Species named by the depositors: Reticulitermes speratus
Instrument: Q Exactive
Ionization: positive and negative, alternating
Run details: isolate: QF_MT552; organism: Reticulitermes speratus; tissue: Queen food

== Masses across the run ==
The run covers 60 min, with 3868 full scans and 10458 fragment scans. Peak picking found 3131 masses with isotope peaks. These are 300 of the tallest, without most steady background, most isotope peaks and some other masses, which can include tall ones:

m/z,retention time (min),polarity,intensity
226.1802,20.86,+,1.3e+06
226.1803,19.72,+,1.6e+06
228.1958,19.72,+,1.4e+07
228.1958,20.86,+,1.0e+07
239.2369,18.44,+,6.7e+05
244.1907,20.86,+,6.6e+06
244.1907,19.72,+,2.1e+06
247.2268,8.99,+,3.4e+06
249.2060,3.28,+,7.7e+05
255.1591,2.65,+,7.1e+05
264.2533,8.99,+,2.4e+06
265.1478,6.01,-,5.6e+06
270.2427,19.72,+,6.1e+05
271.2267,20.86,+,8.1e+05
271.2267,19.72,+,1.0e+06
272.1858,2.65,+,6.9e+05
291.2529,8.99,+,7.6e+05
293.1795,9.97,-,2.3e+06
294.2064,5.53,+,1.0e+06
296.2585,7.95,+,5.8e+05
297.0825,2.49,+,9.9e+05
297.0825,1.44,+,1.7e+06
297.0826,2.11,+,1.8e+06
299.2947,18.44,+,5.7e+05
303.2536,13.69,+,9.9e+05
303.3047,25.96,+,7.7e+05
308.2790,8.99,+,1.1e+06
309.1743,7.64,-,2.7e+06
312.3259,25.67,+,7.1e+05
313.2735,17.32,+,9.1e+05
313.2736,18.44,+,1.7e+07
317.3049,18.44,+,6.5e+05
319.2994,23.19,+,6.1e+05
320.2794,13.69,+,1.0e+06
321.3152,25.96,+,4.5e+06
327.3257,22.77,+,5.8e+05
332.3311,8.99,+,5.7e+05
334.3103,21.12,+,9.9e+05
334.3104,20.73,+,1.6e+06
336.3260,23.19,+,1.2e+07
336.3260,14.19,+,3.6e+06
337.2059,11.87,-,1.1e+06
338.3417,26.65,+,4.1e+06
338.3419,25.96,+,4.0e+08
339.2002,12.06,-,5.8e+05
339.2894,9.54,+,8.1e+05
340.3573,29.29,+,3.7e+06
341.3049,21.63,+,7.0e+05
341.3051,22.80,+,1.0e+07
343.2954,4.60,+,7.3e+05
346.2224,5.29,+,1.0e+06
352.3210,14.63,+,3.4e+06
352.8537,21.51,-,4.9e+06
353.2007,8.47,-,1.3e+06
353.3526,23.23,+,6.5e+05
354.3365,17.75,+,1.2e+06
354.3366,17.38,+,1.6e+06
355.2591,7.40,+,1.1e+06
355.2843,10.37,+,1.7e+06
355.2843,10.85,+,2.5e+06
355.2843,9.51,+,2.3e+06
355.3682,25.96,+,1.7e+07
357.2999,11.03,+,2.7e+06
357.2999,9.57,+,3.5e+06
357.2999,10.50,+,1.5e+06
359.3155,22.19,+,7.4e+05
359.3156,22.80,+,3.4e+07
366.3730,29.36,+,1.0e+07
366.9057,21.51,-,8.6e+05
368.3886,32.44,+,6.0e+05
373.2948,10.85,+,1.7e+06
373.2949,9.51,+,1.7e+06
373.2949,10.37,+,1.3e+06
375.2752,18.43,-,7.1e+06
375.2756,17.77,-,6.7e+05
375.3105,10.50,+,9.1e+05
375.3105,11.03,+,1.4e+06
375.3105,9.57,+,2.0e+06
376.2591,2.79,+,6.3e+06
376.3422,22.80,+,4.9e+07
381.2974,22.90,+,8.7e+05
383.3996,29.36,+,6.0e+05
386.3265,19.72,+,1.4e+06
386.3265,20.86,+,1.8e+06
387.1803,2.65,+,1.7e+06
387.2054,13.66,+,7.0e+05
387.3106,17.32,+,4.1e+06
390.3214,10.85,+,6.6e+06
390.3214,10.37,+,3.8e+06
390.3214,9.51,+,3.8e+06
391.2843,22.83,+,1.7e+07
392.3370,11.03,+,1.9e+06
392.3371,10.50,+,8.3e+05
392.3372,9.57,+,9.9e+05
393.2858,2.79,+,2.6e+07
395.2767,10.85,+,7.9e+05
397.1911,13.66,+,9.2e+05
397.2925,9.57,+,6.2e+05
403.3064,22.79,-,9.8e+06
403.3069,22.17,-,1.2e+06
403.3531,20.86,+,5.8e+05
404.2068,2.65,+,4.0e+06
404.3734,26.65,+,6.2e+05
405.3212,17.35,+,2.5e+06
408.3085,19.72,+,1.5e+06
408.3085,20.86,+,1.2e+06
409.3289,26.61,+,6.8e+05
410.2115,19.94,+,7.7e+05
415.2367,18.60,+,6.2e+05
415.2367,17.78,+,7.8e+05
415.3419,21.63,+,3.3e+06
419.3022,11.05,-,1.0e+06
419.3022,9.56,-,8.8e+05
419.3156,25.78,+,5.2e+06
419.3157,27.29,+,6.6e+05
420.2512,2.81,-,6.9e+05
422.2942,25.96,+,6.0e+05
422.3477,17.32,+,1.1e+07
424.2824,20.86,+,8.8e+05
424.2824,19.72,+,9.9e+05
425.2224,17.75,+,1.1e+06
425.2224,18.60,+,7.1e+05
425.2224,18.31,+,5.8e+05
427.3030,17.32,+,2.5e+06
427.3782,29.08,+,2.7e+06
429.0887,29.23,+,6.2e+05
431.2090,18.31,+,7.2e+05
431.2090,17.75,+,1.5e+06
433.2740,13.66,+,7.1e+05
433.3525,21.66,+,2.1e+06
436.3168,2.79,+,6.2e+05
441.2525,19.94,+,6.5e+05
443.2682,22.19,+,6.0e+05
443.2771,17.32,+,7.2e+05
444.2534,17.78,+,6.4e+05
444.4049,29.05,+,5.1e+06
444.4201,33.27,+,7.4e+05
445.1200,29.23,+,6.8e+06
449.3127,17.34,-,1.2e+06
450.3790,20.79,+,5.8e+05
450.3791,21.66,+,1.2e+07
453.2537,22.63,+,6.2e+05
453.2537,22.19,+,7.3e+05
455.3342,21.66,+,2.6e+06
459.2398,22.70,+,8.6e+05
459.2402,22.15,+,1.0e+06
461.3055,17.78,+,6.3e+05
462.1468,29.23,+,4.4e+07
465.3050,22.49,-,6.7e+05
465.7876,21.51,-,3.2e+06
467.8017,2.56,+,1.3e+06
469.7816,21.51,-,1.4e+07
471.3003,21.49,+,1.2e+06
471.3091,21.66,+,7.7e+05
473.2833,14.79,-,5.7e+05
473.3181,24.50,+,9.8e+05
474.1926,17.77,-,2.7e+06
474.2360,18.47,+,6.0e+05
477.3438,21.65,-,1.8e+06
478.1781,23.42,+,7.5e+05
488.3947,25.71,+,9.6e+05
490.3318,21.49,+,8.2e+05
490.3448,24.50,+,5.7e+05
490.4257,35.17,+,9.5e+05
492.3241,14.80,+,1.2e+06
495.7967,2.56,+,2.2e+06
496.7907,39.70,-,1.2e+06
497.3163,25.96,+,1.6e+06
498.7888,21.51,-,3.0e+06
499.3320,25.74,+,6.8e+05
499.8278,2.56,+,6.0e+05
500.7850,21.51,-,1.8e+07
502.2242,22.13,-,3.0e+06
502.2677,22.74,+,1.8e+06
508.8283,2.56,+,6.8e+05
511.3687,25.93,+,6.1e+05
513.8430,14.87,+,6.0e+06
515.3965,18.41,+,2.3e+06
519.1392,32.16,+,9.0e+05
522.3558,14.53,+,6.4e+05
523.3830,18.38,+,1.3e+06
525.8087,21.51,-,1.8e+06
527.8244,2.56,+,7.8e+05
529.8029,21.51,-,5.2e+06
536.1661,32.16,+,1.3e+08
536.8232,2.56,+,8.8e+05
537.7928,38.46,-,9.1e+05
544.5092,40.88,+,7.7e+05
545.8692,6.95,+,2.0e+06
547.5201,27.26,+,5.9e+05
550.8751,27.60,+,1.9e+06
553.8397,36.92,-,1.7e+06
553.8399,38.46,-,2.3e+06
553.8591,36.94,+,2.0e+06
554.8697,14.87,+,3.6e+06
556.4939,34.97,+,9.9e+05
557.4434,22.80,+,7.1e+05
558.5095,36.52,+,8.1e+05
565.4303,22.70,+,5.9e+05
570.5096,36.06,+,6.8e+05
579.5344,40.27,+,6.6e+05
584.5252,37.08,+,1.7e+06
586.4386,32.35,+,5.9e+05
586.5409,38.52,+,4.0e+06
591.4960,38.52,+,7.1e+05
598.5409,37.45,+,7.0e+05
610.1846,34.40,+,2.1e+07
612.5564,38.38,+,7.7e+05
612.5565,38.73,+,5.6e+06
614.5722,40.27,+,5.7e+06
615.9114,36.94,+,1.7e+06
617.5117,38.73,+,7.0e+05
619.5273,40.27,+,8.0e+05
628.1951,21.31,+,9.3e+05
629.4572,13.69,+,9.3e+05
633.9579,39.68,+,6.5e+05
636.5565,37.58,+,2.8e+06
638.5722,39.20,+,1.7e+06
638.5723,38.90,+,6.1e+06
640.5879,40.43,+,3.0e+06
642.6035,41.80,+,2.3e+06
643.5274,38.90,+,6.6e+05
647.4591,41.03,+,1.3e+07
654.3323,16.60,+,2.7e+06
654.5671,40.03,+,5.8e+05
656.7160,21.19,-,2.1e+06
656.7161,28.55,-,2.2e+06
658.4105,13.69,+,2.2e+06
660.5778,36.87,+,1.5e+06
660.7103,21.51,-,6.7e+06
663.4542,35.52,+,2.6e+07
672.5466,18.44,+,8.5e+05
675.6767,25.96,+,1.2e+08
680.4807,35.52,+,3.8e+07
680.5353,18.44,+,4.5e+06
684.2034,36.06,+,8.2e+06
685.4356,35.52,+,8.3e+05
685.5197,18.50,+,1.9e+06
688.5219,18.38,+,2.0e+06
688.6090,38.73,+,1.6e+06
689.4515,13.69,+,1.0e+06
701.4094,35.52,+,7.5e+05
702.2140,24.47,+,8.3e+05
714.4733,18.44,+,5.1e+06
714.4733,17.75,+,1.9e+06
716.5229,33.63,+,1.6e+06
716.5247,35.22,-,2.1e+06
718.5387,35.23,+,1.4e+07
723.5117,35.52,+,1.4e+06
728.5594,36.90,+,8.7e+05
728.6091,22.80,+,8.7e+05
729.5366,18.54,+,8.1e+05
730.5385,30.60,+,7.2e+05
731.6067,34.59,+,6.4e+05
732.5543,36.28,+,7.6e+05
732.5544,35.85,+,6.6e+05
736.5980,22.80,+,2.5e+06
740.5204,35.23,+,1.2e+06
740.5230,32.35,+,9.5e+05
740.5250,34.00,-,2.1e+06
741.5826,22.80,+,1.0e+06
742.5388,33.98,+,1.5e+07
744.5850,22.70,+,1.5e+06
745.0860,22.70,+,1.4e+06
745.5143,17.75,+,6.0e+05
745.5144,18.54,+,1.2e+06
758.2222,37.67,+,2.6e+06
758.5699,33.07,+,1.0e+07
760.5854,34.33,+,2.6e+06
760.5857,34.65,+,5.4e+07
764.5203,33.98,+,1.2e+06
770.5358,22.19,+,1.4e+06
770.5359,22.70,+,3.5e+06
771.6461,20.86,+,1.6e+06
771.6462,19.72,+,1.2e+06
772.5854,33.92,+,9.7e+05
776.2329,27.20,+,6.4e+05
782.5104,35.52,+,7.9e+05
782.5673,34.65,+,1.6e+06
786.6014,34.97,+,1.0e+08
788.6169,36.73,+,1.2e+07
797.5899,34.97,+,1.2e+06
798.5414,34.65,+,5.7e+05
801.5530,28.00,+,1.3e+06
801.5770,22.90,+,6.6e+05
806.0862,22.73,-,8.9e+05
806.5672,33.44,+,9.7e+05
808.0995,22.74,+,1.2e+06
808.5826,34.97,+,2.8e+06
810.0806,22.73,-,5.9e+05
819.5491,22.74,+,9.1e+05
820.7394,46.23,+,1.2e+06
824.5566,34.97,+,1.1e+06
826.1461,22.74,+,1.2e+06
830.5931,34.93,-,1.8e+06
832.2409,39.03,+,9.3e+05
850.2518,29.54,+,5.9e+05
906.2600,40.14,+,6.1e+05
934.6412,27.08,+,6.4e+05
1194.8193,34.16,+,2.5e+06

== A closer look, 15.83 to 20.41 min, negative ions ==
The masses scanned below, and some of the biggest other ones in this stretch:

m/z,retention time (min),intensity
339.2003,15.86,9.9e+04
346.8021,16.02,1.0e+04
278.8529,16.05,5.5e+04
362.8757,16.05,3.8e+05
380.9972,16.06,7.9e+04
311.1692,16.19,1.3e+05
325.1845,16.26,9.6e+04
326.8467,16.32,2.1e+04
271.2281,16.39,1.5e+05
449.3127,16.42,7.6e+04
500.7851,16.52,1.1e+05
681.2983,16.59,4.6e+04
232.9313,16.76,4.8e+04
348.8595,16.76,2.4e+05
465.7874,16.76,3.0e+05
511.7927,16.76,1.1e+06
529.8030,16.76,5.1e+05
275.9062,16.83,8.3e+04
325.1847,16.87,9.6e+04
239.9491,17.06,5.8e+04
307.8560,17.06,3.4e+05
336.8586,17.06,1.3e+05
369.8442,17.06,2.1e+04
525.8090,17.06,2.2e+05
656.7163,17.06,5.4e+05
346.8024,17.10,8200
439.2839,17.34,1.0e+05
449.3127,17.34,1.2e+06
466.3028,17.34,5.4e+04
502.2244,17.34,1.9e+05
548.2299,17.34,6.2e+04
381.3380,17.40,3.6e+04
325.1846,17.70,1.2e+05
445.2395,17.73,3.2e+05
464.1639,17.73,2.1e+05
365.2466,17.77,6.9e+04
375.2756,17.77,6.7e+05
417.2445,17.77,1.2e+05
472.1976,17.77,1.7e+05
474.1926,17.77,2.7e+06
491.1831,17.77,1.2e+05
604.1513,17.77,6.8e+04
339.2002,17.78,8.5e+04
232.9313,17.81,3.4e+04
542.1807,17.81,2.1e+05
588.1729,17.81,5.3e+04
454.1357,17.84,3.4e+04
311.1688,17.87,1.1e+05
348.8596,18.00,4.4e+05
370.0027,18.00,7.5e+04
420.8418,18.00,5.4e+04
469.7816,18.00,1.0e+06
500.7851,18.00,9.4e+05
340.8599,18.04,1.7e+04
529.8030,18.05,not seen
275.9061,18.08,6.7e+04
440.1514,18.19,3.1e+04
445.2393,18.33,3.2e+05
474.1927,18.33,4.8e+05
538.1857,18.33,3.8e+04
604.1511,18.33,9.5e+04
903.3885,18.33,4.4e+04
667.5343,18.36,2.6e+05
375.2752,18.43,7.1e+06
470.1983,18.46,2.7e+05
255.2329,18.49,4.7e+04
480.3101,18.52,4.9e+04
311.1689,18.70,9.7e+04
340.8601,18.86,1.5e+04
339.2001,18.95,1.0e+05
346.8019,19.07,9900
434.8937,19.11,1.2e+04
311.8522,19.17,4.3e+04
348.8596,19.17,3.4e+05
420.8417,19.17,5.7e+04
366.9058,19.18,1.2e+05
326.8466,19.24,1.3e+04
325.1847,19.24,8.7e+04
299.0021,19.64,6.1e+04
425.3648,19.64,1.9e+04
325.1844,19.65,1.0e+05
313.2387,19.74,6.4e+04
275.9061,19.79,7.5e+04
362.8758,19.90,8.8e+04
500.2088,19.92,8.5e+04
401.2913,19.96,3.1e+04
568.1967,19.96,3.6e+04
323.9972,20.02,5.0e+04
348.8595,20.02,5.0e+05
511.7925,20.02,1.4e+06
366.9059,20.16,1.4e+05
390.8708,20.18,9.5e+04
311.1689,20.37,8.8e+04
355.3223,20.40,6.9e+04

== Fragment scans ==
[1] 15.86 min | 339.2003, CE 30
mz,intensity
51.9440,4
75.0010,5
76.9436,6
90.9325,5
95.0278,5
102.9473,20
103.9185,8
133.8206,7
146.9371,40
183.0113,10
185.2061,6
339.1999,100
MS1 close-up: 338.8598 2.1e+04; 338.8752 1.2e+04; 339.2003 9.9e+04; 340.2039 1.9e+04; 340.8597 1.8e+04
Best ion formula, uncertain: C19H31O3S-.

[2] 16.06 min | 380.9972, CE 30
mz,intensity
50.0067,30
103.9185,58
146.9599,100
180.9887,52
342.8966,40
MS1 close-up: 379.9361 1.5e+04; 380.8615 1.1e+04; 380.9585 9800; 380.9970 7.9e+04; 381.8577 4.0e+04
Likely inorganic or metal-containing ion.

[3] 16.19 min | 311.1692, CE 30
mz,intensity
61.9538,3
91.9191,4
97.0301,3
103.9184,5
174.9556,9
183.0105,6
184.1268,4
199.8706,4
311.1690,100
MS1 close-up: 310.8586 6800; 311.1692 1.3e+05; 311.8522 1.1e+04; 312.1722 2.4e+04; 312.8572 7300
Best ion formula, uncertain: C17H27O3S-. This scan alone may not settle the call.

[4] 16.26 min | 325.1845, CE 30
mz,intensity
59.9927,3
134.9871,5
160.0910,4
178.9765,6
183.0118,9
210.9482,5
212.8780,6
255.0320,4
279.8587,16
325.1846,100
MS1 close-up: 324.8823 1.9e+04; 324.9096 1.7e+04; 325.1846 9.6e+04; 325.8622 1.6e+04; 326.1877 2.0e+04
Ion C18H29O3S-, likely [M-H]- of C18H30O3S; structure open.

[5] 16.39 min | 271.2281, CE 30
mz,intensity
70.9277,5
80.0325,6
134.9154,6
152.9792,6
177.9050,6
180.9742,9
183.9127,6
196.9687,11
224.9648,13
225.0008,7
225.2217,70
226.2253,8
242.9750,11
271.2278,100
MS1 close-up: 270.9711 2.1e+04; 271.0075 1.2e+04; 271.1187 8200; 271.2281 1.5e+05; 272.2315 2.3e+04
Best ion formula, uncertain: C16H31O3-.

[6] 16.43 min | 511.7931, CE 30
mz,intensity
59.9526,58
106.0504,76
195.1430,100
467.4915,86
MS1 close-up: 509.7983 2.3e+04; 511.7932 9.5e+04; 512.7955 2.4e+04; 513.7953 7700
Likely inorganic or metal-containing ion. This scan alone may not settle the call.

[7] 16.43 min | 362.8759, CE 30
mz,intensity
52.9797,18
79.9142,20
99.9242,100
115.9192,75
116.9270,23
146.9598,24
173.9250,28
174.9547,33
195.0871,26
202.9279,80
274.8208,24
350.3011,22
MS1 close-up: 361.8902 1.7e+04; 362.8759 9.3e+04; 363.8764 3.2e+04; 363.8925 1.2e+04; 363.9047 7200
Likely inorganic or metal-containing ion.

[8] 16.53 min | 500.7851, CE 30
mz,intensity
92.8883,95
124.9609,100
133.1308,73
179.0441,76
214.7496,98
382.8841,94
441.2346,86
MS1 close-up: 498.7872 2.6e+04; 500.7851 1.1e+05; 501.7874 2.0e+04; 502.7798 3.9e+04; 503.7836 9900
Likely inorganic or metal-containing ion. This scan alone may not settle the call.

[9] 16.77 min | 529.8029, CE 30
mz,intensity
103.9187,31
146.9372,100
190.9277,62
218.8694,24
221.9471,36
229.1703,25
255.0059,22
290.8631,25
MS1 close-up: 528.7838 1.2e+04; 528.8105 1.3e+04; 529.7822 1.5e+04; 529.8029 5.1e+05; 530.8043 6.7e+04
Likely inorganic or metal-containing ion.

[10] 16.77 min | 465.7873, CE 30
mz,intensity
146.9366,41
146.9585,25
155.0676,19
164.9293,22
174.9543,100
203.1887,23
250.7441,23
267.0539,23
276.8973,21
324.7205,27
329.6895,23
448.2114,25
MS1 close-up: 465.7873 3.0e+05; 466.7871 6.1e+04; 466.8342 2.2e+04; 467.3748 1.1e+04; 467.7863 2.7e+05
Likely inorganic or metal-containing ion.

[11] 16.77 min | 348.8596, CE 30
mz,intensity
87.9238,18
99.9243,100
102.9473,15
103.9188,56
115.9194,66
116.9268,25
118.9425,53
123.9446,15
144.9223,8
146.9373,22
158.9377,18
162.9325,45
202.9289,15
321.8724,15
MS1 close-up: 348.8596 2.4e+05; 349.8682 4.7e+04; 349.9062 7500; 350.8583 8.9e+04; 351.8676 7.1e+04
Likely inorganic or metal-containing ion.

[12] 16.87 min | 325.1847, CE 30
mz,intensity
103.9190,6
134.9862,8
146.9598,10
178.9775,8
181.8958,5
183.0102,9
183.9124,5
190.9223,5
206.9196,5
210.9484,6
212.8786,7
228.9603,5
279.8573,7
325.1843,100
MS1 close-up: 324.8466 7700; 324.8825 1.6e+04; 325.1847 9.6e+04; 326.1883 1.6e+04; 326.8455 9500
Best ion formula, uncertain: C18H29O3S-. This spectrum alone may not be enough to confirm it.

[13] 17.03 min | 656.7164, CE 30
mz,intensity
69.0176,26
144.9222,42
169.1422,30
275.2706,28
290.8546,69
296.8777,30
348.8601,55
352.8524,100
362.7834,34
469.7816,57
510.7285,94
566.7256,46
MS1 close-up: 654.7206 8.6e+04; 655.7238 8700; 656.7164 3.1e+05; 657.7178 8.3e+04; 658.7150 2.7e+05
Likely inorganic or metal-containing ion.

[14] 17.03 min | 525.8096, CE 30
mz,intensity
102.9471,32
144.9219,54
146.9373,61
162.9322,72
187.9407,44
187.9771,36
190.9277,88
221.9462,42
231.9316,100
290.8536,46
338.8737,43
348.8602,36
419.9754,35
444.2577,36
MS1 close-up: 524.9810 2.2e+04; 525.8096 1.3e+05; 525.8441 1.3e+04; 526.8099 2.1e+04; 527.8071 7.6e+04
Likely inorganic or metal-containing ion.

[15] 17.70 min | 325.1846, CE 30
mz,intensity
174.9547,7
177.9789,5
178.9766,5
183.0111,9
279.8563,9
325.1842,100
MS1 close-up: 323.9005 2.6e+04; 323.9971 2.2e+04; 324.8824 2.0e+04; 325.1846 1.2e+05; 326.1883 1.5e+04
The ion is C18H29O3S-. This scan alone may not settle the call.

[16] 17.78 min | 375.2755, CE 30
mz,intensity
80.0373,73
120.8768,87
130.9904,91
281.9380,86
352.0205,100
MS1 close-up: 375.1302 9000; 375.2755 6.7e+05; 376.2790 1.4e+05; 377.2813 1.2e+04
Best ion formula, uncertain: C20H39O6-. Some main peaks are unassigned, so the spectrum may be mixed.

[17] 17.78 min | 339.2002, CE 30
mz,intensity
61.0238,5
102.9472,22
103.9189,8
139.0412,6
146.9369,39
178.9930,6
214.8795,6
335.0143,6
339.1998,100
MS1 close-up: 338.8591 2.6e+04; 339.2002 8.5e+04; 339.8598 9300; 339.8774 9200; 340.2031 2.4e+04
Best ion formula, uncertain: C19H31O3S-.

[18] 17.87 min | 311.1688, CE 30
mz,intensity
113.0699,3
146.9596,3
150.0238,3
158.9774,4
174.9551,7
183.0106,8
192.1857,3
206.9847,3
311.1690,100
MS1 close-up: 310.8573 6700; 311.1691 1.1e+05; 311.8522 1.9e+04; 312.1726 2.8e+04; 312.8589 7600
Best ion formula, uncertain: C17H27O3S-. This spectrum alone may not be enough to confirm it.

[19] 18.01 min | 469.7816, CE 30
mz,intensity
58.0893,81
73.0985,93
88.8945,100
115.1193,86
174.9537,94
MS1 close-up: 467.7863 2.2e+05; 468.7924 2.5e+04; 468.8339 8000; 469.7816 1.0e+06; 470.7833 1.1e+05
Likely inorganic or metal-containing ion. This scan alone may not settle the call.

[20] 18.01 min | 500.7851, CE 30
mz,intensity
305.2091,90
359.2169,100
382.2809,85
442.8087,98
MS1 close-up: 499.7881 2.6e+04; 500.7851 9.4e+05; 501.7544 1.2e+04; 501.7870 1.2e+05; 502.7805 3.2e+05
Likely inorganic or metal-containing ion. This scan alone may not settle the call.

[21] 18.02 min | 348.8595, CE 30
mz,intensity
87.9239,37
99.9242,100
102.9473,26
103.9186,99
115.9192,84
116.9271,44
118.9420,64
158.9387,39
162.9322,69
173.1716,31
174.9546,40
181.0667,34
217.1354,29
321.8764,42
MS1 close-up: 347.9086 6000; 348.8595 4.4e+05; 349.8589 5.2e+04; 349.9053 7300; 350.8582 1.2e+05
Likely inorganic or metal-containing ion.

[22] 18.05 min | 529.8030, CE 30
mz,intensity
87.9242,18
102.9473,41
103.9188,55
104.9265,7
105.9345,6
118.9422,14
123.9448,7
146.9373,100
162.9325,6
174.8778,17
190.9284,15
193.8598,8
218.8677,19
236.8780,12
Likely inorganic or metal-containing ion.

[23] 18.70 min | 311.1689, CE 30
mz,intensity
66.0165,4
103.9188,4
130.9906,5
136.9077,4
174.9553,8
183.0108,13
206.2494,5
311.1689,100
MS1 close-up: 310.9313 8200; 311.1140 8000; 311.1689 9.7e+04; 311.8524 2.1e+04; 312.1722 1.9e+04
The ion is C17H27O3S-. This scan alone may not settle the call.

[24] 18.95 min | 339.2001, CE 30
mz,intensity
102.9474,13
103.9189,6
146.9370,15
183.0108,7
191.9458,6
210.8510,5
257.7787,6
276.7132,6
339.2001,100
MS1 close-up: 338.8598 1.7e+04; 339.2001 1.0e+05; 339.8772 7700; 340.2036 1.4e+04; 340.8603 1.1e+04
Best ion formula, uncertain: C19H31O3S-.

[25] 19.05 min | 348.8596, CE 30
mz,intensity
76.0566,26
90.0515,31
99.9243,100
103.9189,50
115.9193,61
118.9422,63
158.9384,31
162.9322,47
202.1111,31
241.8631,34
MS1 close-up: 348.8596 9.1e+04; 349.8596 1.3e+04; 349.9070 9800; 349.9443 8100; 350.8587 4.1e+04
Likely inorganic or metal-containing ion.

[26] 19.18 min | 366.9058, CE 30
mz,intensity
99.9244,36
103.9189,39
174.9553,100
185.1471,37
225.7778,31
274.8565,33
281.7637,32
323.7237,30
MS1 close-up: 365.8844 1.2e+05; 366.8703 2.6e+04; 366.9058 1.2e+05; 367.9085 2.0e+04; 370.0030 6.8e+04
Likely inorganic or metal-containing ion.

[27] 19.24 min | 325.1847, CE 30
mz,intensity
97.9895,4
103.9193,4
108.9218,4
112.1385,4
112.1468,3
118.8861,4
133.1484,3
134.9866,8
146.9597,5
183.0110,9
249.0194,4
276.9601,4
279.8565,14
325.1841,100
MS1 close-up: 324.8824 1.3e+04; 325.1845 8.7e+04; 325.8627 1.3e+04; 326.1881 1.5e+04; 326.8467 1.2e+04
The ion is C18H29O3S-. This scan alone may not settle the call.

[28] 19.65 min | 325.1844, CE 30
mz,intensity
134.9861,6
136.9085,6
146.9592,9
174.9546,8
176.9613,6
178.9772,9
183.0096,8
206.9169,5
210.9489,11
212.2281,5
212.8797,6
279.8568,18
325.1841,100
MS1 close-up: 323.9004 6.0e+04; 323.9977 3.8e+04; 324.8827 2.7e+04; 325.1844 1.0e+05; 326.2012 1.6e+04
Ion C18H29O3S-, likely [M-H]- of C18H30O3S; structure open.

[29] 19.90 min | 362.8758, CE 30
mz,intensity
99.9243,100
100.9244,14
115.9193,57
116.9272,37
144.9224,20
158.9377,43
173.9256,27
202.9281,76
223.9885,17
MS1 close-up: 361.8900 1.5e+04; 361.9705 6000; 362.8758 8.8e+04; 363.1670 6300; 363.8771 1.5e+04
Likely inorganic or metal-containing ion.

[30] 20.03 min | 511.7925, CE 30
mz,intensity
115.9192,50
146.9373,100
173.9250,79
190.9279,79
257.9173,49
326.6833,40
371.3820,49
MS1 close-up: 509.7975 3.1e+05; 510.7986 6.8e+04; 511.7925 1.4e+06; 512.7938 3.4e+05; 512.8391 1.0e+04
Likely inorganic or metal-containing ion.

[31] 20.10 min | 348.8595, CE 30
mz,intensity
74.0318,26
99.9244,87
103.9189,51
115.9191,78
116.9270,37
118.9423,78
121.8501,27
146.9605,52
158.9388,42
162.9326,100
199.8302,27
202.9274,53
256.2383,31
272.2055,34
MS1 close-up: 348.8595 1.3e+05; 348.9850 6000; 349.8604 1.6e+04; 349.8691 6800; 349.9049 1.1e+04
Likely inorganic or metal-containing ion.

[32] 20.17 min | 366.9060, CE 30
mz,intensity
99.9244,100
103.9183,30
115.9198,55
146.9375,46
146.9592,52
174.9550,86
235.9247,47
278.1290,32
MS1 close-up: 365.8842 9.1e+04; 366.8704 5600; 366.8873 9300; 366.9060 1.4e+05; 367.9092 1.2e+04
Likely inorganic or metal-containing ion.

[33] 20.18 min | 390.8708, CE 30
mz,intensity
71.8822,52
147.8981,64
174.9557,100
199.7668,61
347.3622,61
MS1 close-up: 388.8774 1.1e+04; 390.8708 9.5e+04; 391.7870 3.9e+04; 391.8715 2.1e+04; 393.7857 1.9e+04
Likely inorganic or metal-containing ion.

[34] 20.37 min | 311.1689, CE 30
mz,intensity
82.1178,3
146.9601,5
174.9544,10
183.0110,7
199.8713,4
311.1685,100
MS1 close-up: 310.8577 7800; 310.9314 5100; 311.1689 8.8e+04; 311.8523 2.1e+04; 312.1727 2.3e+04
Best ion formula, uncertain: C17H27O3S-. This spectrum alone may not be enough to confirm it.

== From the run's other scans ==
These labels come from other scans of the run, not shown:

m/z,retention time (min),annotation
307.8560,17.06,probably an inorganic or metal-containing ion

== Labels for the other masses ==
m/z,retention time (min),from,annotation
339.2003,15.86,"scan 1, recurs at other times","tentatively C19H31O3S- (perhaps background, or a peak's tail)"
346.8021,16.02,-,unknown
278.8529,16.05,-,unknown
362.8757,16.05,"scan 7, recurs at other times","probably an inorganic or metal-containing ion (perhaps background, or a peak's tail)"
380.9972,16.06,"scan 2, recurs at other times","probably an inorganic or metal-containing ion (perhaps background, or a peak's tail)"
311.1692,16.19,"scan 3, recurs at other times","tentatively C17H27O3S- (perhaps background, or a peak's tail)"
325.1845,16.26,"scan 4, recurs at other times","probably C18H30O3S [M-H]- (perhaps background, or a peak's tail)"
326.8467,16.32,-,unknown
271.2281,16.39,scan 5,tentatively C16H31O3-
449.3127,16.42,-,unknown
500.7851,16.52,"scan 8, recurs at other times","probably an inorganic or metal-containing ion (perhaps background, or a peak's tail)"
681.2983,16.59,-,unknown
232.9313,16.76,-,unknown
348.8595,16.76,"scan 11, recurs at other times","probably an inorganic or metal-containing ion (perhaps background, or a peak's tail)"
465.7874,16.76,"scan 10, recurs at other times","probably an inorganic or metal-containing ion (perhaps background, or a peak's tail)"
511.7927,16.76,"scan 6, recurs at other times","probably an inorganic or metal-containing ion (perhaps background, or a peak's tail)"
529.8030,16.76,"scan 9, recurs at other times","probably an inorganic or metal-containing ion (perhaps background, or a peak's tail)"
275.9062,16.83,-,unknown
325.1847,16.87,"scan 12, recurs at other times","tentatively C18H29O3S- (perhaps background, or a peak's tail)"
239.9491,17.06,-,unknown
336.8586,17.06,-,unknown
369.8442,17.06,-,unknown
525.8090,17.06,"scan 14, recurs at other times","probably an inorganic or metal-containing ion (perhaps background, or a peak's tail)"
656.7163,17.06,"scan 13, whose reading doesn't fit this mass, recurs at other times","unknown (perhaps background, or a peak's tail)"
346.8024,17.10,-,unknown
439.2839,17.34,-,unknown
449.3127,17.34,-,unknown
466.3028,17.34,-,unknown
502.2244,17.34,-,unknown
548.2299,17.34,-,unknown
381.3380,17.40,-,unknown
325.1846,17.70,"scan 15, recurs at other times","probably C18H29O3S- (perhaps background, or a peak's tail)"
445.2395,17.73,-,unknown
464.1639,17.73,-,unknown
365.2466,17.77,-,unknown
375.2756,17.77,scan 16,tentatively C20H39O6- (the spectrum may be mixed)
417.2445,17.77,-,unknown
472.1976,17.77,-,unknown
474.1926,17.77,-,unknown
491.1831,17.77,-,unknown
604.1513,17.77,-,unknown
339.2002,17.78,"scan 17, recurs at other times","tentatively C19H31O3S- (perhaps background, or a peak's tail)"
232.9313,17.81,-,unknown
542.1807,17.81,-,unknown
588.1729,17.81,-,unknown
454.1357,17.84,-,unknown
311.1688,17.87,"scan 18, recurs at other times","tentatively C17H27O3S- (perhaps background, or a peak's tail)"
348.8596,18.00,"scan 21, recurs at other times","probably an inorganic or metal-containing ion (perhaps background, or a peak's tail)"
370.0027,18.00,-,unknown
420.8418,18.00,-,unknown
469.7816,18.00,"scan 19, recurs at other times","probably an inorganic or metal-containing ion (perhaps background, or a peak's tail)"
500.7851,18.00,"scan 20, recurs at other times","probably an inorganic or metal-containing ion (perhaps background, or a peak's tail)"
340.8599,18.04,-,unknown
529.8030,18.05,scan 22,"probably an inorganic or metal-containing ion (not in the survey scan, so doubtful)"
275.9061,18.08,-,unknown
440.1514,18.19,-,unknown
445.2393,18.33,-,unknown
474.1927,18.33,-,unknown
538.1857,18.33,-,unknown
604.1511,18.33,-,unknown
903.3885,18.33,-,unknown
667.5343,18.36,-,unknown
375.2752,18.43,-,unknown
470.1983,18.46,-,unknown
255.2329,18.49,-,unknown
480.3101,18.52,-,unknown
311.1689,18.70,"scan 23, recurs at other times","probably C17H27O3S- (perhaps background, or a peak's tail)"
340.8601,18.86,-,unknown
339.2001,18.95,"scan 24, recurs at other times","tentatively C19H31O3S- (perhaps background, or a peak's tail)"
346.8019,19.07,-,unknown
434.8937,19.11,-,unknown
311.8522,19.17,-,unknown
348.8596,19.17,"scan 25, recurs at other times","probably an inorganic or metal-containing ion (perhaps background, or a peak's tail)"
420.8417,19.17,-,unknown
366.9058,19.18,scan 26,probably an inorganic or metal-containing ion
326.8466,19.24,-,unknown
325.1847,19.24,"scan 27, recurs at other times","probably C18H29O3S- (perhaps background, or a peak's tail)"
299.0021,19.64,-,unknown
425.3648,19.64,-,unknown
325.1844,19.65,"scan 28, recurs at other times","probably C18H30O3S [M-H]- (perhaps background, or a peak's tail)"
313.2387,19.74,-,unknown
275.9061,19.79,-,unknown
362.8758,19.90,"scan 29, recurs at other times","probably an inorganic or metal-containing ion (perhaps background, or a peak's tail)"
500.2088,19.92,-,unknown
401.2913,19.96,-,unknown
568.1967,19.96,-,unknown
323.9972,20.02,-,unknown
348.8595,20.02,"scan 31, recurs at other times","probably an inorganic or metal-containing ion (perhaps background, or a peak's tail)"
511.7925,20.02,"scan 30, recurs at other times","probably an inorganic or metal-containing ion (perhaps background, or a peak's tail)"
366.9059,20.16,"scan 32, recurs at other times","probably an inorganic or metal-containing ion (perhaps background, or a peak's tail)"
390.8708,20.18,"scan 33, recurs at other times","probably an inorganic or metal-containing ion (perhaps background, or a peak's tail)"
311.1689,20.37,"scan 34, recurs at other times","tentatively C17H27O3S- (perhaps background, or a peak's tail)"
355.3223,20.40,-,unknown